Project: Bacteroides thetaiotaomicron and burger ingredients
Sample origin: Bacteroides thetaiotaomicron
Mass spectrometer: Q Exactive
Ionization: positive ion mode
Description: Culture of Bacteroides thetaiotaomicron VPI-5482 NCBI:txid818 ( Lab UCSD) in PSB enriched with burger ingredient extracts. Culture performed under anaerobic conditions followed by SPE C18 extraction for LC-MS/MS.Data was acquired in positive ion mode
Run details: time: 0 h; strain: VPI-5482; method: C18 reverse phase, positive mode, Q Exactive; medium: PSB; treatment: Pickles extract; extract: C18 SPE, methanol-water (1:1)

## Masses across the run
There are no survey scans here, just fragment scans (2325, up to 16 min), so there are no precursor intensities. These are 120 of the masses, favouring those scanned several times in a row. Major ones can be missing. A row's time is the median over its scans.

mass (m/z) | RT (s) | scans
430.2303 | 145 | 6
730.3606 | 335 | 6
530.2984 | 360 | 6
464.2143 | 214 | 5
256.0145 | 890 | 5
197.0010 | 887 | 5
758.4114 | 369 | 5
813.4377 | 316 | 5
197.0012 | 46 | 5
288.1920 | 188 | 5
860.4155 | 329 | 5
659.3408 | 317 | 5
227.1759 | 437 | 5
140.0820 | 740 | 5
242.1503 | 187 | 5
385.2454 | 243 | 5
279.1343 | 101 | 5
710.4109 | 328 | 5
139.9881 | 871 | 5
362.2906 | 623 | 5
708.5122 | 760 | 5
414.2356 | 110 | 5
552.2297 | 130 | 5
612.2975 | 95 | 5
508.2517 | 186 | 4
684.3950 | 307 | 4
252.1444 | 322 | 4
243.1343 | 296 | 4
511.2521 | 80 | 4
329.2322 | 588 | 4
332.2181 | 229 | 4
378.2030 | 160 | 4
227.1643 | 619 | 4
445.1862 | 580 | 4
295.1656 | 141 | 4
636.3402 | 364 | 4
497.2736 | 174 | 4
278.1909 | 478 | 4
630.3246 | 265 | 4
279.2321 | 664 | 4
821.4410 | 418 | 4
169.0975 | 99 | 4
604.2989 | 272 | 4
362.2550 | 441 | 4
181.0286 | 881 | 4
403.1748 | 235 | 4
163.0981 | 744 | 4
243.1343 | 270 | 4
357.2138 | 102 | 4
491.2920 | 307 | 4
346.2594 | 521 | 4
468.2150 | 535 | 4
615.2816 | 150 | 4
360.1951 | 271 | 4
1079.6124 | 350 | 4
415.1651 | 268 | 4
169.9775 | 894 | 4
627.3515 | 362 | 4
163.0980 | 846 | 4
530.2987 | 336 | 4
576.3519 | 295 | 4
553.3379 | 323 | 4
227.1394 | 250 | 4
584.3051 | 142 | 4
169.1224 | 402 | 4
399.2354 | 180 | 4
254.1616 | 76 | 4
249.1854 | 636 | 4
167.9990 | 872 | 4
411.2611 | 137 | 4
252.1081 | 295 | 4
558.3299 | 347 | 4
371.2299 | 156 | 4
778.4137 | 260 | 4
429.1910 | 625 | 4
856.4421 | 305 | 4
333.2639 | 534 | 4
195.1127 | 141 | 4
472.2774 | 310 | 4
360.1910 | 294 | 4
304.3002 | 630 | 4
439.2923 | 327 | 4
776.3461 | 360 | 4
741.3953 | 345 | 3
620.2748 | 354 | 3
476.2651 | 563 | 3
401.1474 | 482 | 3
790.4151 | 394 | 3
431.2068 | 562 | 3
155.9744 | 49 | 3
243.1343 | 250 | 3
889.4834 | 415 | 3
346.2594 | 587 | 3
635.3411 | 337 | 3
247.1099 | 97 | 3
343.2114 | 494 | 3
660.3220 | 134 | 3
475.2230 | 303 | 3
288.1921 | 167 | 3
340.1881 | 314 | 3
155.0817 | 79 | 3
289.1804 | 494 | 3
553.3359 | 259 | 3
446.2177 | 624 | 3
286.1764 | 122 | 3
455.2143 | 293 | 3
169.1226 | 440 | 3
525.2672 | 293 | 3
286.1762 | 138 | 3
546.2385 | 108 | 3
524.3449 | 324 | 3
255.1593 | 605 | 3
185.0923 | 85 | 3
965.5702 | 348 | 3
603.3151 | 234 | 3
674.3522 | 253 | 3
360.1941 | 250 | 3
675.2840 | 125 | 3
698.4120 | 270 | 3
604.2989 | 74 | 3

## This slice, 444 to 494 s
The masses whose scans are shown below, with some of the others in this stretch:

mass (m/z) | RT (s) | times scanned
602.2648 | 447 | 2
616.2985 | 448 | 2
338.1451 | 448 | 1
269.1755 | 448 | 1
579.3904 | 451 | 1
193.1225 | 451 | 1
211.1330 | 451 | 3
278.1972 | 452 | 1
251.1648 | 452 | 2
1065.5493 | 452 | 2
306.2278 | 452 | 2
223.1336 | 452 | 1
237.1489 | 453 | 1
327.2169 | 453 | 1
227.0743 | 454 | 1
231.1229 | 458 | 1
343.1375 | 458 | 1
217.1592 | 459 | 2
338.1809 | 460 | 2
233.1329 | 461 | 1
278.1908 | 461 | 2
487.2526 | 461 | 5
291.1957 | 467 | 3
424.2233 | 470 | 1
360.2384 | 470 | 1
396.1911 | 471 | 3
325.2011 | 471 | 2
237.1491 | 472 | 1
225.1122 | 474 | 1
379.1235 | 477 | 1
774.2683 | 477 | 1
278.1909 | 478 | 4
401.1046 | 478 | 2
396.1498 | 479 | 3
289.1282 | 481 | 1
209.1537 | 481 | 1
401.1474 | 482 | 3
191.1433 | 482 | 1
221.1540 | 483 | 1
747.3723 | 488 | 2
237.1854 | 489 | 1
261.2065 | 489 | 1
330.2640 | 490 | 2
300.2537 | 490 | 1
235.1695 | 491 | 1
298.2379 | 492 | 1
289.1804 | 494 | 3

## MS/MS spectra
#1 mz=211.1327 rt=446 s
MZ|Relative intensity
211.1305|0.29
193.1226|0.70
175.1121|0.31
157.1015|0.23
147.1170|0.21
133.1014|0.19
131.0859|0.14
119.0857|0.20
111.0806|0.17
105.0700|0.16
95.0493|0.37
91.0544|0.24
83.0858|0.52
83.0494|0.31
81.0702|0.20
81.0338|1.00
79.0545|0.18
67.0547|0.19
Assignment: Composition C12H19O3+; not identified further.
Peak formulas, by exact mass:
  67.0547 C5H7+
  79.0545 C6H7+
  81.0338 C5H5O+
  81.0702 C6H9+
  83.0494 C5H7O+
  83.0858 C6H11+
  91.0544 C7H7+
  95.0493 C6H7O+
  105.0700 C8H9+
  111.0806 C7H11O+
  119.0857 C9H11+ (C3H8O3 lost)
  131.0859 C10H11+
  133.1014 C10H13+ (C2H6O3 lost)
  147.1170 C11H15+ (CH2O2 + H2O lost)
  157.1015 C12H13+ (3 H2O lost)
  175.1121 C12H15O+ (2 H2O lost)
  193.1226 C12H17O2+ (H2O lost)

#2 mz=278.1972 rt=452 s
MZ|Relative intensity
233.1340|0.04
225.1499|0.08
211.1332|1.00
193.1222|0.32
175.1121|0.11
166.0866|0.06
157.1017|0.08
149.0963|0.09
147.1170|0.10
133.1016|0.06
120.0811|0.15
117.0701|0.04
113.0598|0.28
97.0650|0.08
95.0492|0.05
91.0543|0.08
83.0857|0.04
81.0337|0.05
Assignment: Best ion formula, uncertain: C13H28NO5+. This scan alone may not settle the call.
Peak formulas, by exact mass:
  81.0337 C5H5O+
  91.0543 C7H7+
  95.0492 C6H7O+
  97.0650 C6H9O+
  113.0598 C6H9O2+
  117.0701 C9H9+
  133.1016 C10H13+
  147.1170 C11H15+
  149.0963 C10H13O+
  175.1121 C12H15O+
  193.1222 C12H17O2+
  211.1332 C12H19O3+

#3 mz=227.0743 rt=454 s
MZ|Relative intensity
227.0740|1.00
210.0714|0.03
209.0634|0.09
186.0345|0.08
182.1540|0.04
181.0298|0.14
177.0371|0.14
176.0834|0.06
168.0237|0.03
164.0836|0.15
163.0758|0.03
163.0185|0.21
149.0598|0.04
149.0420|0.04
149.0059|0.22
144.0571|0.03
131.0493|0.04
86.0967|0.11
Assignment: Precursor loses H2O to 209.0634. No confident formula. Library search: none.

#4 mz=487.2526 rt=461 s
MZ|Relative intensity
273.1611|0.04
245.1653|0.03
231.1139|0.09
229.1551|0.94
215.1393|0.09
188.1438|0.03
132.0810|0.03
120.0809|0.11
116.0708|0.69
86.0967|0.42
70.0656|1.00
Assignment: Low-mass fragments fit 120.0809 C8H10N+, 116.0708 C5H10NO2+, 86.0967 C5H12N+, 70.0656 C4H8N+. Often a marker: 86.0967 (leucine or isoleucine immonium), 70.0656 (proline immonium); isomers are possible. No confident formula. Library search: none.

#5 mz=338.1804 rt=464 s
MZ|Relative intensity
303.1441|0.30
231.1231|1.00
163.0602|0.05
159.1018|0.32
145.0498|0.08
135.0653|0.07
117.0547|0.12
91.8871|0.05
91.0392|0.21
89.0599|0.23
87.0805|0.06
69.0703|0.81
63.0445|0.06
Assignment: C14H28NO8+; most likely C14H24O8 as [M+NH4]+. No structure assigned. Class: Peptidomimetics.
Peak formulas, by exact mass:
  63.0445 C2H7O2+
  69.0703 C5H9+
  87.0805 C5H11O+
  89.0599 C4H9O2+
  91.0392 C3H7O3+
  117.0547 C5H9O3+
  135.0653 C5H11O4+
  145.0498 C6H9O4+
  159.1018 C8H15O3+
  163.0602 C6H11O5+
  231.1231 C11H19O5+
  303.1441 C14H23O7+ (H2O + NH3 lost)

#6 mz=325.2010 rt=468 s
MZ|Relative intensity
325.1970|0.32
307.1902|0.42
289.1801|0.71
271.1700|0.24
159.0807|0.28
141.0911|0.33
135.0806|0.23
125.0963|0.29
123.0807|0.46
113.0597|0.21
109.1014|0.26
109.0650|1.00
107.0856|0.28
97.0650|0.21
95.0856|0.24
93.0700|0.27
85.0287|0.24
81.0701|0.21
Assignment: Composition C18H29O5+; not identified further.
Peak formulas, by exact mass:
  81.0701 C6H9+
  85.0287 C4H5O2+
  93.0700 C7H9+
  95.0856 C7H11+
  97.0650 C6H9O+
  107.0856 C8H11+
  109.0650 C7H9O+
  109.1014 C8H13+
  113.0597 C6H9O2+
  123.0807 C8H11O+
  125.0963 C8H13O+
  135.0806 C9H11O+
  141.0911 C8H13O2+
  159.0807 C11H11O+
  271.1700 C18H23O2+ (3 H2O lost)
  289.1801 C18H25O3+ (2 H2O lost)
  307.1902 C18H27O4+ (H2O lost)

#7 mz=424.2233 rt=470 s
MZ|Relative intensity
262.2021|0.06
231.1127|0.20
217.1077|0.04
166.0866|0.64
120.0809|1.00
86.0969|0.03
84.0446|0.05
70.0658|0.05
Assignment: Best formula C24H29N3O4 as [M+H]+; not identified further.
Peak formulas, by exact mass:
  70.0658 C4H8N+
  84.0446 C4H6NO+
  120.0809 C8H10N+
  166.0866 C9H12NO2+
  231.1127 C13H15N2O2+

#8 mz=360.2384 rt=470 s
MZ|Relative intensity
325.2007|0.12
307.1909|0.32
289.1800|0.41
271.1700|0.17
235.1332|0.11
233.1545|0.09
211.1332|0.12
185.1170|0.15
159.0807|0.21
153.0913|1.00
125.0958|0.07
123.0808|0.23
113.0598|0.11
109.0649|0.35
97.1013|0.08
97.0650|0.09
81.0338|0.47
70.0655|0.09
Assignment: C18H34NO6+; most likely C18H30O6 as [M+NH4]+. No structure assigned.
Peak formulas, by exact mass:
  81.0338 C5H5O+
  97.0650 C6H9O+
  97.1013 C7H13+
  109.0649 C7H9O+
  113.0598 C6H9O2+
  123.0808 C8H11O+
  125.0958 C8H13O+
  153.0913 C9H13O2+
  159.0807 C11H11O+
  185.1170 C10H17O3+
  211.1332 C12H19O3+
  233.1545 C15H21O2+
  271.1700 C18H23O2+
  289.1800 C18H25O3+
  307.1909 C18H27O4+ (2 H2O + NH3 lost)
  325.2007 C18H29O5+ (H2O + NH3 lost)

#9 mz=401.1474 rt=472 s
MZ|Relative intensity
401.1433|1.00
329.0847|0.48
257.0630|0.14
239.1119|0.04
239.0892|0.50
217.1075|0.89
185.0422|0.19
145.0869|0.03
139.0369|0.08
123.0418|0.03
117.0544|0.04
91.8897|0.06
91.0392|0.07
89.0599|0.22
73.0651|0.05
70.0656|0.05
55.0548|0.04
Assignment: Low-mass fragments fit 91.0392 C3H7O3+, 89.0599 C4H9O2+, 73.0651 C4H9O+, 70.0656 C4H8N+. Often a marker: 89.0599 (polyethylene glycol unit); isomers are possible. No confident formula. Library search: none.

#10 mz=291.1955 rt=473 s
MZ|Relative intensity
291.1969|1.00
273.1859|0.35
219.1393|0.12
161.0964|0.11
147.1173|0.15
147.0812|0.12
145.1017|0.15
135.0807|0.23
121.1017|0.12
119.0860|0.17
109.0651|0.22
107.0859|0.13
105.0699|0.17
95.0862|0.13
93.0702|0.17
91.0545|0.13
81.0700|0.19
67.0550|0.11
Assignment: Composition C18H27O3+; not identified further.
Peak formulas, by exact mass:
  67.0550 C5H7+
  81.0700 C6H9+
  91.0545 C7H7+
  93.0702 C7H9+
  95.0862 C7H11+
  105.0699 C8H9+
  107.0859 C8H11+
  109.0651 C7H9O+
  119.0860 C9H11+
  121.1017 C9H13+
  135.0807 C9H11O+
  145.1017 C11H13+
  147.0812 C10H11O+
  147.1173 C11H15+
  161.0964 C11H13O+
  273.1859 C18H25O2+ (H2O lost)
  291.1969 C18H27O3+ (precursor)

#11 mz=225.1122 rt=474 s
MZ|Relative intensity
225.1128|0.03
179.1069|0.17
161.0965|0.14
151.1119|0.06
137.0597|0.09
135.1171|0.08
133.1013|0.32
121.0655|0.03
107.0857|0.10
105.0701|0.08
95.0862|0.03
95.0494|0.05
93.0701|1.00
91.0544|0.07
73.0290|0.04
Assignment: Composition C12H17O4+; not identified further.
Peak formulas, by exact mass:
  91.0544 C7H7+
  93.0701 C7H9+
  95.0494 C6H7O+
  105.0701 C8H9+
  107.0857 C8H11+
  133.1013 C10H13+ (C2H4O4 lost)
  135.1171 C10H15+ (C2H2O4 lost)
  137.0597 C8H9O2+ (C4H8O2 lost)
  151.1119 C10H15O+ (C2H2O3 lost)
  161.0965 C11H13O+ (CH2O2 + H2O lost)
  179.1069 C11H15O2+ (CH2O2 lost)
  225.1128 C12H17O4+ (precursor)

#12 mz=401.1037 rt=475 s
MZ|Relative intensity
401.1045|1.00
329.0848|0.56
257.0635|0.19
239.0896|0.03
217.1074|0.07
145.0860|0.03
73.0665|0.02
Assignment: Low-mass fragments fit 145.0860 C7H13O3+. Formula candidates: C19H22NaO6S+ 0.36. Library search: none.

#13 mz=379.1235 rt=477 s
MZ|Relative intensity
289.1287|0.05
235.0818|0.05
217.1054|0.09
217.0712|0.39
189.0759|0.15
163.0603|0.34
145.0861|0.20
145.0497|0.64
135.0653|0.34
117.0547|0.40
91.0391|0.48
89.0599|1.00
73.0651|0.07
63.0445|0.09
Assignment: Best ion formula, uncertain: C15H23O11+.
Peak formulas, by exact mass:
  63.0445 C2H7O2+
  73.0651 C4H9O+
  89.0599 C4H9O2+
  91.0391 C3H7O3+
  117.0547 C5H9O3+
  135.0653 C5H11O4+
  145.0497 C6H9O4+
  145.0861 C7H13O3+
  163.0603 C6H11O5+
  189.0759 C8H13O5+
  217.0712 C9H13O6+
  235.0818 C9H15O7+
  289.1287 C13H21O7+ (C2H2O4 lost)

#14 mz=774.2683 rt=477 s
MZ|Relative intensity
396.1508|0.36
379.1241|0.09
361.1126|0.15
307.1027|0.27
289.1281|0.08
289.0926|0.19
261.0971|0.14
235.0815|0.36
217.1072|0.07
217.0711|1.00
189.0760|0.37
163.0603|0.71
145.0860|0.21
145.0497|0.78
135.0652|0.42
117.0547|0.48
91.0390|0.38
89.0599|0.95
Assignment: Best ion formula, uncertain: C30H48NO22+. Class: Carboxylic acids and derivatives.
Peak formulas, by exact mass:
  89.0599 C4H9O2+
  91.0390 C3H7O3+
  117.0547 C5H9O3+
  135.0652 C5H11O4+
  145.0497 C6H9O4+
  145.0860 C7H13O3+
  163.0603 C6H11O5+
  189.0760 C8H13O5+
  217.0711 C9H13O6+
  217.1072 C10H17O5+
  235.0815 C9H15O7+
  261.0971 C11H17O7+
  289.0926 C12H17O8+
  289.1281 C13H21O7+
  307.1027 C12H19O9+
  361.1126 C15H21O10+
  379.1241 C15H23O11+
  396.1508 C15H26NO11+

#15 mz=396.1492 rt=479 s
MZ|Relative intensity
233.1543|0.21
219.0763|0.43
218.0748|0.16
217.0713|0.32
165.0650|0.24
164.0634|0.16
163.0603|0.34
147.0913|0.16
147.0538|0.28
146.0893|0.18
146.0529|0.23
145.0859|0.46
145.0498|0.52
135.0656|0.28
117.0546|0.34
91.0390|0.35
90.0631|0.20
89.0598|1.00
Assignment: Best ion formula, uncertain: C15H26NO11+. This scan alone may not settle the call.
Peak formulas, by exact mass:
  89.0598 C4H9O2+
  91.0390 C3H7O3+
  117.0546 C5H9O3+
  135.0656 C5H11O4+
  145.0498 C6H9O4+
  145.0859 C7H13O3+
  163.0603 C6H11O5+
  217.0713 C9H13O6+

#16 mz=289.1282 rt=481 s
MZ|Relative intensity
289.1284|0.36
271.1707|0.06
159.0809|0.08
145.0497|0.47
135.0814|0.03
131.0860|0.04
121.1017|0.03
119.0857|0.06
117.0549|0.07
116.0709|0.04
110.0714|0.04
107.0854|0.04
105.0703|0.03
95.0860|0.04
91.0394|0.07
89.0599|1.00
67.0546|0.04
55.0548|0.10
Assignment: Best ion formula, uncertain: C13H21O7+.
Peak formulas, by exact mass:
  55.0548 C4H7+
  89.0599 C4H9O2+
  91.0394 C3H7O3+
  117.0549 C5H9O3+
  119.0857 C9H11+
  145.0497 C6H9O4+
  159.0809 C11H11O+
  289.1284 C13H21O7+ (precursor)

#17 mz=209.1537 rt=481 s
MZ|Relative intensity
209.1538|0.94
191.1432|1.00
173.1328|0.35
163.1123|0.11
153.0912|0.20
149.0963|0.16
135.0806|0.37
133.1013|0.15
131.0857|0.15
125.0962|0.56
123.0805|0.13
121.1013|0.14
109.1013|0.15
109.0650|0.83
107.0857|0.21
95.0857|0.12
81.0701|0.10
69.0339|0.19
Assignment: Composition C13H21O2+; not identified further.
Peak formulas, by exact mass:
  69.0339 C4H5O+
  81.0701 C6H9+
  95.0857 C7H11+
  107.0857 C8H11+
  109.0650 C7H9O+
  109.1013 C8H13+
  121.1013 C9H13+ (C4H8O2 lost)
  123.0805 C8H11O+ (C5H10O lost)
  125.0962 C8H13O+ (C5H8O lost)
  131.0857 C10H11+
  133.1013 C10H13+ (C3H8O2 lost)
  135.0806 C9H11O+ (C4H10O lost)
  149.0963 C10H13O+ (C3H8O lost)
  153.0912 C9H13O2+ (C4H8 lost)
  163.1123 C11H15O+ (C2H6O lost)
  173.1328 C13H17+ (2 H2O lost)
  191.1432 C13H19O+ (H2O lost)
  209.1538 C13H21O2+ (precursor)

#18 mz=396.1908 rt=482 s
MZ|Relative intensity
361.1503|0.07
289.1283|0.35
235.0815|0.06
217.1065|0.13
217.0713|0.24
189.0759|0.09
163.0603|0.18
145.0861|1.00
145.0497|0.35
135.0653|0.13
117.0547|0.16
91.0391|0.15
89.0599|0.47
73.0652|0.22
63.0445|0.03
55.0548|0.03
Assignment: Low-mass fragments fit 163.0603 C6H11O5+, 145.0861 C7H13O3+, 145.0497 C6H9O4+, 135.0653 C5H11O4+, 117.0547 C5H9O3+, 91.0391 C3H7O3+, 89.0599 C4H9O2+, 73.0652 C4H9O+. Often a marker: 163.0603 (hexose oxonium), 89.0599 (polyethylene glycol unit); isomers are possible. No confident formula. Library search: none.

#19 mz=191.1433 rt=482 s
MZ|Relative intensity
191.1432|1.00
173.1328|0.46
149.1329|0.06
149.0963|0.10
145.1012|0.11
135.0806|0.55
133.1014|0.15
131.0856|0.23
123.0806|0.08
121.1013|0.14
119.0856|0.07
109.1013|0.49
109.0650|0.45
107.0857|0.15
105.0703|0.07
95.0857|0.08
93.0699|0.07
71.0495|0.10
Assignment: Composition C13H19O+; not identified further.
Peak formulas, by exact mass:
  71.0495 C4H7O+
  93.0699 C7H9+ (C6H10O lost)
  95.0857 C7H11+ (C6H8O lost)
  105.0703 C8H9+ (C5H10O lost)
  107.0857 C8H11+ (C5H8O lost)
  109.0650 C7H9O+ (C6H10 lost)
  109.1013 C8H13+ (C5H6O lost)
  119.0856 C9H11+ (C4H8O lost)
  121.1013 C9H13+ (C4H6O lost)
  123.0806 C8H11O+ (C5H8 lost)
  131.0856 C10H11+ (C3H8O lost)
  133.1014 C10H13+ (C3H6O lost)
  135.0806 C9H11O+ (C4H8 lost)
  145.1012 C11H13+ (C2H6O lost)
  149.0963 C10H13O+ (C3H6 lost)
  149.1329 C11H17+ (C2H2O lost)
  173.1328 C13H17+ (H2O lost)
  191.1432 C13H19O+ (precursor)

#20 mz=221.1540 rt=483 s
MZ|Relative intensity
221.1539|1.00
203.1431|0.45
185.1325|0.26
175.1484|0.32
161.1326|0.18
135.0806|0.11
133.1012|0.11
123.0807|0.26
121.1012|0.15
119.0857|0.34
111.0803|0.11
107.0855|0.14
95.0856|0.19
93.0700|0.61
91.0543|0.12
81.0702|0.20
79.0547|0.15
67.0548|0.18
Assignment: Composition C14H21O2+; not identified further.
Peak formulas, by exact mass:
  67.0548 C5H7+
  79.0547 C6H7+
  81.0702 C6H9+
  91.0543 C7H7+
  93.0700 C7H9+
  95.0856 C7H11+
  107.0855 C8H11+
  111.0803 C7H11O+
  119.0857 C9H11+
  121.1012 C9H13+
  123.0807 C8H11O+ (C6H10O lost)
  133.1012 C10H13+ (C4H8O2 lost)
  135.0806 C9H11O+ (C5H10O lost)
  161.1326 C12H17+ (C2H4O2 lost)
  175.1484 C13H19+ (CH2O2 lost)
  185.1325 C14H17+ (2 H2O lost)
  203.1431 C14H19O+ (H2O lost)
  221.1539 C14H21O2+ (precursor)

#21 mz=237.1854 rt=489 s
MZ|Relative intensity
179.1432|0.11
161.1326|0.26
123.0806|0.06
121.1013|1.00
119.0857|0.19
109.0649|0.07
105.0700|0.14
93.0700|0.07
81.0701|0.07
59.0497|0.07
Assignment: Composition C15H25O2+; not identified further.
Peak formulas, by exact mass:
  59.0497 C3H7O+
  81.0701 C6H9+
  93.0700 C7H9+
  105.0700 C8H9+
  109.0649 C7H9O+
  119.0857 C9H11+
  121.1013 C9H13+
  123.0806 C8H11O+
  161.1326 C12H17+ (C3H8O2 lost)
  179.1432 C12H19O+ (C3H6O lost)

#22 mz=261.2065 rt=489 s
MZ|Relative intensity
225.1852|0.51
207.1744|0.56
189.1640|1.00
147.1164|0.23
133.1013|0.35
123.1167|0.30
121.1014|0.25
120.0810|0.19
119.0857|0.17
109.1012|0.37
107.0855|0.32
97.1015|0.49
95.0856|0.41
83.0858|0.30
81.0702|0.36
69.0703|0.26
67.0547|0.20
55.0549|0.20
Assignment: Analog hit: a known compound | CC1CCC2(CO)C(C(=O)O)=CCCC2C1(C)CCC(CO)CCO | [M+H-H2O]+ | delta -76.0313 | -C6H4. (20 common, 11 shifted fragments) That gives C14H29O4+. The formula is firmer than the structure.
Peak formulas, by exact mass:
  55.0549 C4H7+
  67.0547 C5H7+
  69.0703 C5H9+
  81.0702 C6H9+
  83.0858 C6H11+
  95.0856 C7H11+
  97.1015 C7H13+
  107.0855 C8H11+
  109.1012 C8H13+
  119.0857 C9H11+
  121.1014 C9H13+
  123.1167 C9H15+
  133.1013 C10H13+
  147.1164 C11H15+
  189.1640 C14H21+
  207.1744 C14H23O+ (3 H2O lost)
  225.1852 C14H25O2+ (2 H2O lost)

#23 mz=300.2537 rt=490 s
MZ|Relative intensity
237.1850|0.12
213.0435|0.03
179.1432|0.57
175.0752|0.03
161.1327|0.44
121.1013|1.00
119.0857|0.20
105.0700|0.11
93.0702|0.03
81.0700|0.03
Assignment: C17H34NO3+; most likely C17H30O3 as [M+NH4]+. No structure assigned.
Peak formulas, by exact mass:
  105.0700 C8H9+
  119.0857 C9H11+
  121.1013 C9H13+
  161.1327 C12H17+
  237.1850 C15H25O2+

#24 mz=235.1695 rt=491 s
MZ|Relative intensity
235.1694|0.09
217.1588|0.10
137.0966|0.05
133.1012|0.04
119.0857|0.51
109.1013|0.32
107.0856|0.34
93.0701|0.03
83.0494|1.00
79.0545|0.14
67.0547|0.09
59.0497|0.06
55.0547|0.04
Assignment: Composition C15H23O2+; not identified further. Class: Prenol lipids.
Peak formulas, by exact mass:
  55.0547 C4H7+
  59.0497 C3H7O+
  67.0547 C5H7+
  79.0545 C6H7+
  83.0494 C5H7O+
  107.0856 C8H11+
  109.1013 C8H13+
  119.0857 C9H11+
  137.0966 C9H13O+ (C6H10O lost)
  217.1588 C15H21O+ (H2O lost)
  235.1694 C15H23O2+ (precursor)

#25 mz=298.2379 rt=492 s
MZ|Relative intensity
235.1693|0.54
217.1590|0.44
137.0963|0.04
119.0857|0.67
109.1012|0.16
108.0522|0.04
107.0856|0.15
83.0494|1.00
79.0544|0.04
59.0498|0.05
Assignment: C17H32NO3+; most likely C17H28O3 as [M+NH4]+. No structure assigned.
Peak formulas, by exact mass:
  59.0498 C3H7O+
  79.0544 C6H7+
  83.0494 C5H7O+
  107.0856 C8H11+
  109.1012 C8H13+
  119.0857 C9H11+
  137.0963 C9H13O+
  217.1590 C15H21O+
  235.1693 C15H23O2+

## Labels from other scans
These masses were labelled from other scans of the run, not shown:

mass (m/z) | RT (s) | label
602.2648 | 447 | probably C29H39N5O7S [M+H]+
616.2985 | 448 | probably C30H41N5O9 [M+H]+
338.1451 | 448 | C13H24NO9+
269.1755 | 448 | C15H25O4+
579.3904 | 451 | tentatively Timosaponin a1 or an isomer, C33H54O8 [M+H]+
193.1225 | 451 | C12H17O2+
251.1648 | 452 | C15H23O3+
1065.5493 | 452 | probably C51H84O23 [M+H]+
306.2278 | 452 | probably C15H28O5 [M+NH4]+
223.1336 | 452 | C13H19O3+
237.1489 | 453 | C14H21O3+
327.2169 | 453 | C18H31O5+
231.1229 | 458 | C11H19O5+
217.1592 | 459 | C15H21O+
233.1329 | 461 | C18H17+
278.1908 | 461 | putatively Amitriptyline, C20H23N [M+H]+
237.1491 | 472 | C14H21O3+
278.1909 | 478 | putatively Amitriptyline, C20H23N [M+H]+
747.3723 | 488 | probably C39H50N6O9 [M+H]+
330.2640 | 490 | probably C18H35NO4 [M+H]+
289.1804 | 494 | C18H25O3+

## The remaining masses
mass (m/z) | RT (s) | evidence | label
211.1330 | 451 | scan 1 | C12H19O3+
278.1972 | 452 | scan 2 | tentatively C13H28NO5+
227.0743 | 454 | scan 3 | unassigned
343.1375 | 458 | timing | probably [M+Na]+ of the molecule that gives 338.1809 (C14H24O8)
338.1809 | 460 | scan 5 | probably C14H24O8 [M+NH4]+
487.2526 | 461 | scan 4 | unassigned
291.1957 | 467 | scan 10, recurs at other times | C18H27O3+ (perhaps background, or a peak's tail)
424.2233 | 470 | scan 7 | probably C24H29N3O4 [M+H]+
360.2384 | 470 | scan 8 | probably C18H30O6 [M+NH4]+
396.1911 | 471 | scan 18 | unassigned
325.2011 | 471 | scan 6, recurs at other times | C18H29O5+ (perhaps background, or a peak's tail)
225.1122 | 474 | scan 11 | C12H17O4+
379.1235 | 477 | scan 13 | tentatively C15H23O11+
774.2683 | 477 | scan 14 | tentatively C30H48NO22+
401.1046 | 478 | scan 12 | unassigned
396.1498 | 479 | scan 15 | tentatively C15H26NO11+
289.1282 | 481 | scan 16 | tentatively C13H21O7+
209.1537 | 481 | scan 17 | C13H21O2+
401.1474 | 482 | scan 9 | unassigned
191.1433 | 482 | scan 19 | C13H19O+
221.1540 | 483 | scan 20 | C14H21O2+
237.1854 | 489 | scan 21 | C15H25O2+
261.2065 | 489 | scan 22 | C14H29O4+
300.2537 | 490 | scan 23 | probably C17H30O3 [M+NH4]+
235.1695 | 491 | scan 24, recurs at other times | C15H23O2+ (perhaps background, or a peak's tail)
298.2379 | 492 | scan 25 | probably C17H28O3 [M+NH4]+

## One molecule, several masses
- At 460 s, 2 masses probably come from one molecule, C14H24O8: 338.1809 [M+NH4]+ and 343.1375 [M+Na]+.